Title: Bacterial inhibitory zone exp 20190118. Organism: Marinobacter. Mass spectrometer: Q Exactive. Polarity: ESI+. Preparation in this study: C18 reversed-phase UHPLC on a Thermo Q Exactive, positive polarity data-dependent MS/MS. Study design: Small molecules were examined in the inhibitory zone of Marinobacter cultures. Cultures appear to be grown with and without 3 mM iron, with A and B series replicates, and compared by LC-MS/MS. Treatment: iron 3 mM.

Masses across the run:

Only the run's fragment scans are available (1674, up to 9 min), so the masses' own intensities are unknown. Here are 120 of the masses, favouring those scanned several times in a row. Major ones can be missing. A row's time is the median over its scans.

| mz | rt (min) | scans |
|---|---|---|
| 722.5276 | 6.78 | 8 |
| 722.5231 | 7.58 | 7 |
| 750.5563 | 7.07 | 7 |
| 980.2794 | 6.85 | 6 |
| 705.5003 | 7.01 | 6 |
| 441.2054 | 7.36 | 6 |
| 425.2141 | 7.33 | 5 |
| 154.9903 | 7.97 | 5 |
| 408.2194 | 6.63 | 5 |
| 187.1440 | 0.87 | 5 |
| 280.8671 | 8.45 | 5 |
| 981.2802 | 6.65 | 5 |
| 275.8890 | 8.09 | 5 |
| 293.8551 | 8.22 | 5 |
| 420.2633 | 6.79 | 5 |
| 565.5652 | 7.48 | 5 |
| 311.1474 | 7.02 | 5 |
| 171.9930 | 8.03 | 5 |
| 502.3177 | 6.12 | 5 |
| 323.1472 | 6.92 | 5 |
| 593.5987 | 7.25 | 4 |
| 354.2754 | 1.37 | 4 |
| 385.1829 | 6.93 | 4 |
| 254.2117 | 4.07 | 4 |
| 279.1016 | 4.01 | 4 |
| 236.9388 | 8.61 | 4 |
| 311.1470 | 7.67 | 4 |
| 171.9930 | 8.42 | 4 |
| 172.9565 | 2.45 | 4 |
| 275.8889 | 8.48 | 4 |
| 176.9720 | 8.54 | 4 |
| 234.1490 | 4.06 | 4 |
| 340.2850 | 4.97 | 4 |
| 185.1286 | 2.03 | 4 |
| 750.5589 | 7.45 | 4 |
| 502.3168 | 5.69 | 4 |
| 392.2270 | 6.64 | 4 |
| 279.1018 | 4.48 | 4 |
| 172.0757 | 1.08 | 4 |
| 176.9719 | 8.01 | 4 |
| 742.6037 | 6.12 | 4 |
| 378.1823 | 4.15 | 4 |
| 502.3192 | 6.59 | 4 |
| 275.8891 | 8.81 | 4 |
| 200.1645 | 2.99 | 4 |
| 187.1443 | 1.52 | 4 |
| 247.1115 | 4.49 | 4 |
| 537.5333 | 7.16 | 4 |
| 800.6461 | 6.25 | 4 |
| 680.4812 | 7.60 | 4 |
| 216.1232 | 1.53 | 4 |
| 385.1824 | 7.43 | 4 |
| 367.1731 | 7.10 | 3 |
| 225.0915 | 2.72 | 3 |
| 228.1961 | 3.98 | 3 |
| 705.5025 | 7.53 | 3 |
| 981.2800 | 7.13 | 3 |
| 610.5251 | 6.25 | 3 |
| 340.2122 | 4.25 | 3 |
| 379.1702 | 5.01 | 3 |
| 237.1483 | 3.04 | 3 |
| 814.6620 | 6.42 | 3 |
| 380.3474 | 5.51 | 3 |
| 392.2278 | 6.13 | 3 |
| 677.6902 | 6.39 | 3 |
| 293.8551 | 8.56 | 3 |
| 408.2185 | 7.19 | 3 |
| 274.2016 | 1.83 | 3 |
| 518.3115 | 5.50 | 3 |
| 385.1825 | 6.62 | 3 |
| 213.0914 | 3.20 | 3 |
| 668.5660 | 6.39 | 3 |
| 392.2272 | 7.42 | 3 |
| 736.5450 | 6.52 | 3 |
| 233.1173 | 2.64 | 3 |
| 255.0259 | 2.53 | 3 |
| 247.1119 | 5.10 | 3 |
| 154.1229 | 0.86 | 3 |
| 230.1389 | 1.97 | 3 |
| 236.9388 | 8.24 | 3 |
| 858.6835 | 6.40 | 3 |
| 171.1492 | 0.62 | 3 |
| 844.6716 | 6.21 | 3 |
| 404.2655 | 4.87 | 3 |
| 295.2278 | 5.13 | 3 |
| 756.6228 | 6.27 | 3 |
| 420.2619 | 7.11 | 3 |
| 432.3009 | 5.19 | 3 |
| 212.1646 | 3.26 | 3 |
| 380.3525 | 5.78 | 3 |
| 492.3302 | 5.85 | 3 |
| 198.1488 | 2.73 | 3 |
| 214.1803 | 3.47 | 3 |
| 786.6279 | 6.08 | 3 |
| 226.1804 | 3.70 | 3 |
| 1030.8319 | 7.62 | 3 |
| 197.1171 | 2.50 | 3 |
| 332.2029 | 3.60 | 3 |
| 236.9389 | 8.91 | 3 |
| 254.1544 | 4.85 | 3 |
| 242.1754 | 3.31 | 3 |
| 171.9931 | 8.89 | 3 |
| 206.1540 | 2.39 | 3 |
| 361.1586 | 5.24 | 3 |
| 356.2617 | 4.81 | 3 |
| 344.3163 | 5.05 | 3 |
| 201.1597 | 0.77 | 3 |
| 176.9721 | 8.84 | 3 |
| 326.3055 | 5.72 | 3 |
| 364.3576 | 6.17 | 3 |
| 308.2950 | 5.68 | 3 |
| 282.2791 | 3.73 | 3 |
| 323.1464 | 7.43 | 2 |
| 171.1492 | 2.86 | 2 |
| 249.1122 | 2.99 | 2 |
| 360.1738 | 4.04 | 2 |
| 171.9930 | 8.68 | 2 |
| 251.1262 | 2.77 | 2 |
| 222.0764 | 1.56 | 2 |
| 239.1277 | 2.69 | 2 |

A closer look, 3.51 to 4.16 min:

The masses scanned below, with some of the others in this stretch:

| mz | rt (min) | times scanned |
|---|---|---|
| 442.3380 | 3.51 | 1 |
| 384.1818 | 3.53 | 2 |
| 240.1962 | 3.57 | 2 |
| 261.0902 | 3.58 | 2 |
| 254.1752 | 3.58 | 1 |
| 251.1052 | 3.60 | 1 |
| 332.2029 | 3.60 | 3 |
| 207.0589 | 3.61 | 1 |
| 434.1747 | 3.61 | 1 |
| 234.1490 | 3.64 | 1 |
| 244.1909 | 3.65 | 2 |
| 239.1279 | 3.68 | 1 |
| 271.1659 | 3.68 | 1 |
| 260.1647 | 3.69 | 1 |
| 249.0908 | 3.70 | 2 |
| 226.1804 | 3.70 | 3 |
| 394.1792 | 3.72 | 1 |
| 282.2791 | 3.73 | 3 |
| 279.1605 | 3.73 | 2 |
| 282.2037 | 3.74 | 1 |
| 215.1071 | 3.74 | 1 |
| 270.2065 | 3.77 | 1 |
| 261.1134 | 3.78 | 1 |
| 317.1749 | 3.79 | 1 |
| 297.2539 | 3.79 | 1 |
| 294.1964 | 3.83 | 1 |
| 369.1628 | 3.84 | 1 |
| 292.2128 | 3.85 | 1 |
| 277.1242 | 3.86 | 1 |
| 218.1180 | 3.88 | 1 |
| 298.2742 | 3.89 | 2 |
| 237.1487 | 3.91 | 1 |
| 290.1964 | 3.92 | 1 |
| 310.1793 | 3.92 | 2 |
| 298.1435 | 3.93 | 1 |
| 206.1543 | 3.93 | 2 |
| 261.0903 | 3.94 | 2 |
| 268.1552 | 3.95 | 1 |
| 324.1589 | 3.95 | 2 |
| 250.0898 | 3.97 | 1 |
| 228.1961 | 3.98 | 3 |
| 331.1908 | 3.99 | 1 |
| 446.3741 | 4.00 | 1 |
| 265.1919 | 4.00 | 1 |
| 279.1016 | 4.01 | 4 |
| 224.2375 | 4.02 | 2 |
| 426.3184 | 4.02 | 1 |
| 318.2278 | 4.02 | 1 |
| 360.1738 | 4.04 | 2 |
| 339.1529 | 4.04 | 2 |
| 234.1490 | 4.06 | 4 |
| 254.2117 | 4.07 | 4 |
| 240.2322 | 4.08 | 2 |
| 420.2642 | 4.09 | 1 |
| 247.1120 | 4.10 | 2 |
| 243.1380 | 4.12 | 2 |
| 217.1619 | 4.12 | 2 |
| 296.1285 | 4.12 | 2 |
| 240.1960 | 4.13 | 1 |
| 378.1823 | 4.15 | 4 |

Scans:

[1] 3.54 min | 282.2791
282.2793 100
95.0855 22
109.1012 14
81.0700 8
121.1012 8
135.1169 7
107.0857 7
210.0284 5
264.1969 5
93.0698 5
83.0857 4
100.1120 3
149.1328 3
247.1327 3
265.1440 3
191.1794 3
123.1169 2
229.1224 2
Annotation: Ion C18H36NO+, likely [M+H]+ of C18H35NO; structure open. Estimated probability 0.83.
Peak assignments: 81.0700 C6H9+ | 83.0857 C6H11+ | 93.0698 C7H9+ | 95.0855 C7H11+ | 100.1120 C6H14N+ | 107.0857 C8H11+ | 109.1012 C8H13+ | 121.1012 C9H13+ | 123.1169 C9H15+ | 135.1169 C10H15+ | 149.1328 C11H17+ | 282.2793 C18H36NO+ (precursor)

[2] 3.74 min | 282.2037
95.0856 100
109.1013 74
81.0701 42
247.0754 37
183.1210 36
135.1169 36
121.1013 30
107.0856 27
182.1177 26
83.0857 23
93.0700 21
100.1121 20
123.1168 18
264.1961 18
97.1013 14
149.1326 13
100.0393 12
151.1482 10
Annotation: Small ions: 100.1121 C6H14N+, 97.1013 C7H13+, 83.0857 C6H11+, 81.0701 C6H9+.

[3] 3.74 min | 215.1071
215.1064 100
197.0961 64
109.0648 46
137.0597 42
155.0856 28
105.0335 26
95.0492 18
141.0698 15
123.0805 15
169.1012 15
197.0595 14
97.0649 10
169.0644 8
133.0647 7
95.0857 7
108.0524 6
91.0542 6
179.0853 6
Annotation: Composition C14H15O2+; not identified further. Estimated probability 0.92.
Peak assignments: 91.0542 C7H7+ | 95.0492 C6H7O+ | 95.0857 C7H11+ | 97.0649 C6H9O+ | 105.0335 C7H5O+ | 109.0648 C7H9O+ | 133.0647 C9H9O+ (loss of C5H6O) | 137.0597 C8H9O2+ (loss of C6H6) | 141.0698 C11H9+ (loss of C3H6O2) | 155.0856 C12H11+ (loss of C2H4O2) | 169.0644 C12H9O+ (loss of C2H6O) | 169.1012 C13H13+ (loss of CH2O2) | 179.0853 C14H11+ (loss of 2 H2O) | 197.0961 C14H13O+ (loss of H2O) | 215.1064 C14H15O2+ (precursor)

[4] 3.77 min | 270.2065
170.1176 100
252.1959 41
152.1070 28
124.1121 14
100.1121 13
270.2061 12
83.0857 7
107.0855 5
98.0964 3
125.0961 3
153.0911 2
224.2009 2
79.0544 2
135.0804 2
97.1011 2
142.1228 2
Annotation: Ion C15H28NO3+, likely [M+H]+ of C15H27NO3; structure open. Estimated probability 0.98.
Peak assignments: 83.0857 C6H11+ | 100.1121 C6H14N+ | 107.0855 C8H11+ | 124.1121 C8H14N+ | 152.1070 C9H14NO+ | 170.1176 C9H16NO2+ | 252.1959 C15H26NO2+ (loss of H2O) | 270.2061 C15H28NO3+ (precursor)

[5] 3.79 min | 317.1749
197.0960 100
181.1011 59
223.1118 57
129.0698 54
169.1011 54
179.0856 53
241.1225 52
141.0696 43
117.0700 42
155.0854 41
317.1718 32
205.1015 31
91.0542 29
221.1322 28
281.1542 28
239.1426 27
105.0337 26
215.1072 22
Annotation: Composition C19H25O4+; not identified further. Estimated probability 1.00.
Peak assignments: 91.0542 C7H7+ | 105.0337 C7H5O+ | 117.0700 C9H9+ | 129.0698 C10H9+ | 141.0696 C11H9+ | 155.0854 C12H11+ | 169.1011 C13H13+ | 181.1011 C14H13+ | 197.0960 C14H13O+ | 205.1015 C16H13+ | 215.1072 C14H15O2+ | 221.1322 C17H17+ | 223.1118 C16H15O+ | 239.1426 C17H19O+ (loss of C2H6O3) | 241.1225 C16H17O2+ (loss of C3H8O2) | 281.1542 C19H21O2+ (loss of 2 H2O) | 317.1718 C19H25O4+ (precursor)

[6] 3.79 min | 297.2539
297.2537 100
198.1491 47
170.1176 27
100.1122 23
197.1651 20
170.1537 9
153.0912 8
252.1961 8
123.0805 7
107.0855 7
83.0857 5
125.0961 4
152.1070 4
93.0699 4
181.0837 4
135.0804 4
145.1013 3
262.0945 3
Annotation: Composition C17H33N2O2+; not identified further. This ion alone may not settle the call. Estimated probability 0.92.
Peak assignments: 83.0857 C6H11+ | 93.0699 C7H9+ | 100.1122 C6H14N+ | 107.0855 C8H11+ | 125.0961 C8H13O+ | 135.0804 C9H11O+ | 145.1013 C11H13+ | 152.1070 C9H14NO+ | 153.0912 C9H13O2+ | 170.1176 C9H16NO2+ | 170.1537 C10H20NO+ | 197.1651 C11H21N2O+ | 198.1491 C11H20NO2+ (loss of C6H13N) | 252.1961 C15H26NO2+ (loss of C2H7N) | 297.2537 C17H33N2O2+ (precursor)

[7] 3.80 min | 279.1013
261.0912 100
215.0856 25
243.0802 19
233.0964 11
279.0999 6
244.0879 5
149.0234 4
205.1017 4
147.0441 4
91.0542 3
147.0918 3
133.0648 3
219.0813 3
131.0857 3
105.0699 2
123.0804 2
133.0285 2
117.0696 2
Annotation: Composition C18H15O3+; not identified further. Estimated probability 1.00.
Peak assignments: 149.0234 C8H5O3+ | 215.0856 C17H11+ (loss of CH2O2 + H2O) | 233.0964 C17H13O+ (loss of CH2O2) | 243.0802 C18H11O+ (loss of 2 H2O) | 261.0912 C18H13O2+ (loss of H2O) | 279.0999 C18H15O3+ (precursor)

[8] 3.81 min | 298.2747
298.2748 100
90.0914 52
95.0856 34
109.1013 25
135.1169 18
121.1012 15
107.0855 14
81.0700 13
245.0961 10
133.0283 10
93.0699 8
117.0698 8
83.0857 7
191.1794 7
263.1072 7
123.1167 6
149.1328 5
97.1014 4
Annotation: Composition C18H36NO2+; not identified further. Estimated probability 0.99.
Peak assignments: 81.0700 C6H9+ | 83.0857 C6H11+ | 90.0914 C4H12NO+ | 93.0699 C7H9+ | 95.0856 C7H11+ | 97.1014 C7H13+ | 107.0855 C8H11+ | 109.1013 C8H13+ | 117.0698 C9H9+ | 121.1012 C9H13+ | 123.1167 C9H15+ | 135.1169 C10H15+ | 149.1328 C11H17+ | 298.2748 C18H36NO2+ (precursor)

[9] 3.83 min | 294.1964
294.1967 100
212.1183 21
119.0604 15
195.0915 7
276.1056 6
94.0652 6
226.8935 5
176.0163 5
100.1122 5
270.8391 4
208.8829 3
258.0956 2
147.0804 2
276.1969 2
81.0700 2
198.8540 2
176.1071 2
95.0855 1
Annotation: Ion C19H24N3+, likely [M+H]+ of C19H23N3; structure open. Estimated probability 0.98.
Peak assignments: 81.0700 C6H9+ | 94.0652 C6H8N+ | 95.0855 C7H11+ | 100.1122 C6H14N+ | 119.0604 C7H7N2+ | 195.0915 C13H11N2+ (loss of C6H13N) | 212.1183 C13H14N3+ (loss of C6H10) | 294.1967 C19H24N3+ (precursor)

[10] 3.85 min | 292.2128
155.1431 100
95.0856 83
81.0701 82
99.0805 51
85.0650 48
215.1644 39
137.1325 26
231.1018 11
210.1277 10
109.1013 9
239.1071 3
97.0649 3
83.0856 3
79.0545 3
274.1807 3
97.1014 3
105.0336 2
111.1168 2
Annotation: Ion C14H30NO5+, likely [M+NH4]+ of C14H26O5; structure open. Estimated probability 0.90.
Peak assignments: 81.0701 C6H9+ | 85.0650 C5H9O+ | 95.0856 C7H11+ | 99.0805 C6H11O+ | 109.1013 C8H13+ | 137.1325 C10H17+ | 155.1431 C10H19O+ | 215.1644 C12H23O3+ (loss of C2H7NO2)

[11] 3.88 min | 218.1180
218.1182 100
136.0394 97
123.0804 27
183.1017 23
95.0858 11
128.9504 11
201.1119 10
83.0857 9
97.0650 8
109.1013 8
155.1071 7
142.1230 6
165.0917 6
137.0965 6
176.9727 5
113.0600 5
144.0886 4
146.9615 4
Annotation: Ion C13H16NO2+, likely [M+H]+ of C13H15NO2; structure open. Estimated probability 0.79.
Peak assignments: 83.0857 C6H11+ | 95.0858 C7H11+ | 97.0650 C6H9O+ | 109.1013 C8H13+ | 113.0600 C6H9O2+ | 136.0394 C7H6NO2+ (loss of C6H10) | 137.0965 C9H13O+ (loss of C4H3NO) | 165.0917 C10H13O2+ (loss of C3H3N) | 218.1182 C13H16NO2+ (precursor)

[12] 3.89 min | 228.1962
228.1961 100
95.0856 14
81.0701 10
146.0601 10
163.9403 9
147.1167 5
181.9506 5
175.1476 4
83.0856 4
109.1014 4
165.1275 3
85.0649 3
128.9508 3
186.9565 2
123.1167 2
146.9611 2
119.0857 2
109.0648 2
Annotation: Composition C13H26NO2+; not identified further. Estimated probability 0.97.
Peak assignments: 81.0701 C6H9+ | 83.0856 C6H11+ | 85.0649 C5H9O+ | 95.0856 C7H11+ | 109.0648 C7H9O+ | 109.1014 C8H13+ | 119.0857 C9H11+ | 123.1167 C9H15+ | 147.1167 C11H15+ | 165.1275 C11H17O+ | 175.1476 C13H19+ (loss of 2 H2O + NH3) | 228.1961 C13H26NO2+ (precursor)

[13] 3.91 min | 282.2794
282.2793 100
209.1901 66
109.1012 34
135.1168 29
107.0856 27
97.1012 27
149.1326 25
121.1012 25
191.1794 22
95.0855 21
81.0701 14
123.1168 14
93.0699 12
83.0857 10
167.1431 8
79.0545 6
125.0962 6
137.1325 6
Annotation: Composition C18H36NO+; not identified further. Estimated probability 0.98.
Peak assignments: 79.0545 C6H7+ | 81.0701 C6H9+ | 83.0857 C6H11+ | 93.0699 C7H9+ | 95.0855 C7H11+ | 97.1012 C7H13+ | 107.0856 C8H11+ | 109.1012 C8H13+ | 121.1012 C9H13+ | 123.1168 C9H15+ | 125.0962 C8H13O+ | 135.1168 C10H15+ | 137.1325 C10H17+ | 149.1326 C11H17+ | 167.1431 C11H19O+ | 209.1901 C14H25O+ (loss of C4H11N) | 282.2793 C18H36NO+ (precursor)

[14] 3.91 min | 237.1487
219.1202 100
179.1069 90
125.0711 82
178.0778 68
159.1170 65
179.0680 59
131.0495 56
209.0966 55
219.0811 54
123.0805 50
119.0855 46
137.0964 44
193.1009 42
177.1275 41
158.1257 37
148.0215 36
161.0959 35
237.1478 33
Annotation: Composition C14H21O3+; not identified further. Estimated probability 0.92.
Chance of each structure for C14H20O3 [M+H]+: 0.19 CC(=O)OC1CCC2=C(C)C(=O)CCC2(C)C1 | 0.10 Eremopetasidione, CC(=O)C1=CC2(C)C(CCC(O)C2C)CC1=O | 0.05 Laevinol e, CC(=O)C1C(=O)CCC2=CC(O)CC(C)C21C | 0.04 Appenolide A, CC(=O)CCCCCC=CC1=C(C)C(=O)OC1 | 0.62 not listed
Peak assignments: 119.0855 C9H11+ | 137.0964 C9H13O+ | 159.1170 C12H15+ (loss of C2H6O3) | 161.0959 C11H13O+ (loss of C3H8O2) | 177.1275 C12H17O+ (loss of C2H4O2) | 179.1069 C11H15O2+ (loss of C3H6O) | 237.1478 C14H21O3+ (precursor)

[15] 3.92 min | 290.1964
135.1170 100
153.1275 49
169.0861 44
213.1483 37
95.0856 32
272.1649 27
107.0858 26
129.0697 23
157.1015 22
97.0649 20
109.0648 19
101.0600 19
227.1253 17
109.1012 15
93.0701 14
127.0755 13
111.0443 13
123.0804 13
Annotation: Ion formula probably C14H28NO5+. Estimated probability 0.79.
Peak assignments: 93.0701 C7H9+ | 95.0856 C7H11+ | 97.0649 C6H9O+ | 101.0600 C5H9O2+ | 107.0858 C8H11+ | 109.0648 C7H9O+ | 109.1012 C8H13+ | 111.0443 C6H7O2+ | 127.0755 C7H11O2+ | 129.0697 C10H9+ | 135.1170 C10H15+ | 153.1275 C10H17O+ | 157.1015 C12H13+ | 213.1483 C12H21O3+ (loss of C2H7NO2)

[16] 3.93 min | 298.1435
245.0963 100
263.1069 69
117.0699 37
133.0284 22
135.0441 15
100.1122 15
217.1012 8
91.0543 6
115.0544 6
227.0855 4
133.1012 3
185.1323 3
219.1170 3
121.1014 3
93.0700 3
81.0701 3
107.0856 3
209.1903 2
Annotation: Composition C18H20NO3+; not identified further. Estimated probability 0.93.
Peak assignments: 91.0543 C7H7+ | 115.0544 C9H7+ | 117.0699 C9H9+ | 133.0284 C8H5O2+ | 135.0441 C8H7O2+ | 217.1012 C17H13+ | 227.0855 C18H11+ | 245.0963 C18H13O+ (loss of 2 H2O + NH3) | 263.1069 C18H15O2+ (loss of H2O + NH3)

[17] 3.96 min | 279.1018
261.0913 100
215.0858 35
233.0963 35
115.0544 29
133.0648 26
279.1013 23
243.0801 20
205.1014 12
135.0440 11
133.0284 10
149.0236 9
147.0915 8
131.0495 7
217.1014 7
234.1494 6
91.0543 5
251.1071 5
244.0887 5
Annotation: Composition C18H15O3+; not identified further. Estimated probability 1.00.
Peak assignments: 91.0543 C7H7+ | 115.0544 C9H7+ | 131.0495 C9H7O+ | 133.0284 C8H5O2+ | 133.0648 C9H9O+ | 135.0440 C8H7O2+ | 149.0236 C8H5O3+ | 205.1014 C16H13+ (loss of C2H2O3) | 215.0858 C17H11+ (loss of CH2O2 + H2O) | 217.1014 C17H13+ (loss of CH2O3) | 233.0963 C17H13O+ (loss of CH2O2) | 243.0801 C18H11O+ (loss of 2 H2O) | 251.1071 C17H15O2+ (loss of CO) | 261.0913 C18H13O2+ (loss of H2O) | 279.1013 C18H15O3+ (precursor)

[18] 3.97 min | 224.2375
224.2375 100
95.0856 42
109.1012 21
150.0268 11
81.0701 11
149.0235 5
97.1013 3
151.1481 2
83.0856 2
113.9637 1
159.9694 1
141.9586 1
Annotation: Composition C15H30N+; not identified further. Estimated probability 1.00.
Peak assignments: 81.0701 C6H9+ | 83.0856 C6H11+ | 95.0856 C7H11+ | 97.1013 C7H13+ | 109.1012 C8H13+ | 151.1481 C11H19+ (loss of C4H11N) | 224.2375 C15H30N+ (precursor)

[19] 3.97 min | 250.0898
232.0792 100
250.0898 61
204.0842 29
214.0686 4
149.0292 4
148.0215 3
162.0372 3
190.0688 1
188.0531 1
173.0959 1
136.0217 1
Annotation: Ion C13H16NO2S+, likely [M+H]+ of C13H15NO2S; structure open. Estimated probability 0.99. Class: Benzothiazoles.
Chance of each structure for C13H15NO2S [M+H]+: 0.19 6-(1,3-benzothiazol-2-yl)hexanoic acid, O=C(O)CCCCCc1nc2ccccc2s1 (in silico) | 0.81 not listed
Peak assignments: 204.0842 C12H14NS+ (loss of CH2O2) | 232.0792 C13H14NOS+ (loss of H2O) | 250.0898 C13H16NO2S+ (precursor)

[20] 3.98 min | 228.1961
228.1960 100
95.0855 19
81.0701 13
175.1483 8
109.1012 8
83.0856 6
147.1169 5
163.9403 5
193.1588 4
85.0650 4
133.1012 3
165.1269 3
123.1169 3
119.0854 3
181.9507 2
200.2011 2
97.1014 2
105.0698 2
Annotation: Composition C13H26NO2+; not identified further. Estimated probability 1.00. Class: Fatty Acyls.
Peak assignments: 81.0701 C6H9+ | 83.0856 C6H11+ | 85.0650 C5H9O+ | 95.0855 C7H11+ | 97.1014 C7H13+ | 105.0698 C8H9+ | 109.1012 C8H13+ | 119.0854 C9H11+ | 123.1169 C9H15+ | 133.1012 C10H13+ | 147.1169 C11H15+ | 165.1269 C11H17O+ | 175.1483 C13H19+ (loss of 2 H2O + NH3) | 193.1588 C13H21O+ (loss of H2O + NH3) | 200.2011 C12H26NO+ (loss of CO) | 228.1960 C13H26NO2+ (precursor)

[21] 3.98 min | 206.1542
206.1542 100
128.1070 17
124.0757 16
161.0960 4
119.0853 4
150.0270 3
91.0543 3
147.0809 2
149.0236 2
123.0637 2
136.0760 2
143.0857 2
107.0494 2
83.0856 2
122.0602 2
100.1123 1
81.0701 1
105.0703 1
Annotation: Ion C13H20NO+, likely [M+H]+ of C13H19NO; structure open. Estimated probability 0.81.
Peak assignments: 81.0701 C6H9+ | 83.0856 C6H11+ | 91.0543 C7H7+ | 100.1123 C6H14N+ | 105.0703 C8H9+ | 107.0494 C7H7O+ (loss of C6H13N) | 119.0853 C9H11+ (loss of C4H9NO) | 122.0602 C7H8NO+ (loss of C6H12) | 124.0757 C7H10NO+ (loss of C6H10) | 128.1070 C7H14NO+ (loss of C6H6) | 136.0760 C8H10NO+ (loss of C5H10) | 143.0857 C11H11+ | 147.0809 C10H11O+ (loss of C3H9N) | 161.0960 C11H13O+ (loss of C2H7N) | 206.1542 C13H20NO+ (precursor)

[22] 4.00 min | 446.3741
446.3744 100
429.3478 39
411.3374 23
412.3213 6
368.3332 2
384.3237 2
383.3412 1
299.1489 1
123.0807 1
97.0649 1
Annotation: Composition C27H48N3O2+; not identified further. Estimated probability 0.99.
Peak assignments: 368.3332 C26H42N+ (loss of CH6N2O2) | 411.3374 C27H43N2O+ (loss of H2O + NH3) | 429.3478 C27H45N2O2+ (loss of NH3) | 446.3744 C27H48N3O2+ (precursor)

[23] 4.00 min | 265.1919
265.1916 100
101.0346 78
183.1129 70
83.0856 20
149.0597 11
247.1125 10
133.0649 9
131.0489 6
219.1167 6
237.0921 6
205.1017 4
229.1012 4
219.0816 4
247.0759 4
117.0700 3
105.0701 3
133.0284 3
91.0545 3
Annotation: Composition C15H25N2O2+; not identified further. Estimated probability 0.97.
Peak assignments: 83.0856 C6H11+ | 101.0346 C3H5N2O2+ | 105.0701 C8H9+ | 117.0700 C9H9+ | 131.0489 C9H7O+ | 133.0649 C9H9O+ | 149.0597 C9H9O2+ | 183.1129 C9H15N2O2+ (loss of C6H10) | 265.1916 C15H25N2O2+ (precursor)

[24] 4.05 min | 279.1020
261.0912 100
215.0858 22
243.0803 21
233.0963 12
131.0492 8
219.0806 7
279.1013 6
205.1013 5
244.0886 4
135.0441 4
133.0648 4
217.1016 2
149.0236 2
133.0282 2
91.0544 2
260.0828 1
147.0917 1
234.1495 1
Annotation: Composition C18H15O3+; not identified further. Estimated probability 1.00.
Peak assignments: 131.0492 C9H7O+ | 135.0441 C8H7O2+ | 205.1013 C16H13+ (loss of C2H2O3) | 215.0858 C17H11+ (loss of CH2O2 + H2O) | 219.0806 C16H11O+ (loss of C2H4O2) | 233.0963 C17H13O+ (loss of CH2O2) | 243.0803 C18H11O+ (loss of 2 H2O) | 261.0912 C18H13O2+ (loss of H2O) | 279.1013 C18H15O3+ (precursor)

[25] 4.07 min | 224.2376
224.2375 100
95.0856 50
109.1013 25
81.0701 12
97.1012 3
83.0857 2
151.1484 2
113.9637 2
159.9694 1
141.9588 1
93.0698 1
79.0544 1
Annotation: Composition C15H30N+; not identified further. Estimated probability 1.00.
Peak assignments: 81.0701 C6H9+ | 83.0857 C6H11+ | 95.0856 C7H11+ | 97.1012 C7H13+ | 109.1013 C8H13+ | 151.1484 C11H19+ (loss of C4H11N) | 224.2375 C15H30N+ (precursor)

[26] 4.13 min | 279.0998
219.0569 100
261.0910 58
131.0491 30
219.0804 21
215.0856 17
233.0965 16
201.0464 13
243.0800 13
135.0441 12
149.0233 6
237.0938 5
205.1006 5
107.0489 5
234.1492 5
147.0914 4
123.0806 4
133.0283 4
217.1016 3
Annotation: Losses from the precursor: 2 H2O to 243.0800. Formula candidates: C10H19N2O5S+ 0.24; C13H16ClN4O+ 0.15.

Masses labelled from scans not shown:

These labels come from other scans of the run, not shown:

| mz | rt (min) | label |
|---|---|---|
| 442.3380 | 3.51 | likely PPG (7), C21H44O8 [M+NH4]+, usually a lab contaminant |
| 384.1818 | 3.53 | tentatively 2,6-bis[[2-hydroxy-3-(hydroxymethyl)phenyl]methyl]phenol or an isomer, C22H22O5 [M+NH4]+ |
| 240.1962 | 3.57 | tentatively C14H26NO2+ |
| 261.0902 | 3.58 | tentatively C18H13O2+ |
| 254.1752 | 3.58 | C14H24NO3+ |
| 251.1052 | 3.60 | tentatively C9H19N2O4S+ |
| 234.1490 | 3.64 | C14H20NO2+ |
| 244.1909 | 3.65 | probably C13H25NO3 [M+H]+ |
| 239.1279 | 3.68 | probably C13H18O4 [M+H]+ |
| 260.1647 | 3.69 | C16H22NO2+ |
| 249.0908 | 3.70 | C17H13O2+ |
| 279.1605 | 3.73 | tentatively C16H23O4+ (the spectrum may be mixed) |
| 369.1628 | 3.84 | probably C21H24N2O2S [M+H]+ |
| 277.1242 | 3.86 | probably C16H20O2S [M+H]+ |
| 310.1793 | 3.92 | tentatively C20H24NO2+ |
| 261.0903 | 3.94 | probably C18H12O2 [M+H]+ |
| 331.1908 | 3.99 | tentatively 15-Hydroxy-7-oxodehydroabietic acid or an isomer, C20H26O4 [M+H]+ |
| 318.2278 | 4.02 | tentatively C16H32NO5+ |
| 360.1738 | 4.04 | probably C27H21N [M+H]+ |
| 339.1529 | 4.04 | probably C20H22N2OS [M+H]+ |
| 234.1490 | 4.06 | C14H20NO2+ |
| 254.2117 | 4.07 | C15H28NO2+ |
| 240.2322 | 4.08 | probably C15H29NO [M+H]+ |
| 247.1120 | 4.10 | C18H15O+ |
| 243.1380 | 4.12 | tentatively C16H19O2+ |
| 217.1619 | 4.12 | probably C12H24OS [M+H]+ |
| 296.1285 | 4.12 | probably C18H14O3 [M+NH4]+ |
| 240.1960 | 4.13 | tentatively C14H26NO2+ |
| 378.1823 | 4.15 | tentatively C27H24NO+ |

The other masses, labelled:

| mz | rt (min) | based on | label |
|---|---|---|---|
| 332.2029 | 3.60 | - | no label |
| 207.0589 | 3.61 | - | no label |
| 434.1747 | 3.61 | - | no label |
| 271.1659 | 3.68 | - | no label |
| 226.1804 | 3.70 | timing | probably [M+H-H2O]+ of the molecule that gives 244.1909 (C13H25NO3) |
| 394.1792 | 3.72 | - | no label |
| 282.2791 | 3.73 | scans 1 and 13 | probably C18H35NO [M+H]+ |
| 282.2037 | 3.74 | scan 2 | no label |
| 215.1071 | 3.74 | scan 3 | C14H15O2+ |
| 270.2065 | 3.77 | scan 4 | probably C15H27NO3 [M+H]+ |
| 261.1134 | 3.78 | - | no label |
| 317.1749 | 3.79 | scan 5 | C19H25O4+ |
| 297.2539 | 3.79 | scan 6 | probably C17H33N2O2+ |
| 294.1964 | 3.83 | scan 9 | probably C19H23N3 [M+H]+ |
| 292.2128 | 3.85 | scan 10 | probably C14H26O5 [M+NH4]+ |
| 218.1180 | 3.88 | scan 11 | probably C13H15NO2 [M+H]+ |
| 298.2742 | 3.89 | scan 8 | C18H36NO2+ |
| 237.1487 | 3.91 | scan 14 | C14H21O3+ |
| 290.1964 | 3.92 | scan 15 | tentatively C14H28NO5+ |
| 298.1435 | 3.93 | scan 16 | C18H20NO3+ |
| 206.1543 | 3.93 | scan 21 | probably C13H19NO [M+H]+ |
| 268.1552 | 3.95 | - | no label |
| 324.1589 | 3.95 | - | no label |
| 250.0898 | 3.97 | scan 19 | probably C13H15NO2S [M+H]+ |
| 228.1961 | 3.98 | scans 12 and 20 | C13H26NO2+ |
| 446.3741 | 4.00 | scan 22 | C27H48N3O2+ |
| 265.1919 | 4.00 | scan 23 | C15H25N2O2+ |
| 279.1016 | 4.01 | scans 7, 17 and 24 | C18H15O3+ |
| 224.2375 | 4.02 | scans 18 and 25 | C15H30N+ |
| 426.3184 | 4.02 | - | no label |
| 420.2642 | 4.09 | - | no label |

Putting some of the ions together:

- At 3.65 min, 2 masses probably come from one molecule, C13H25NO3: 244.1909 [M+H]+ and 226.1804 [M+H-H2O]+.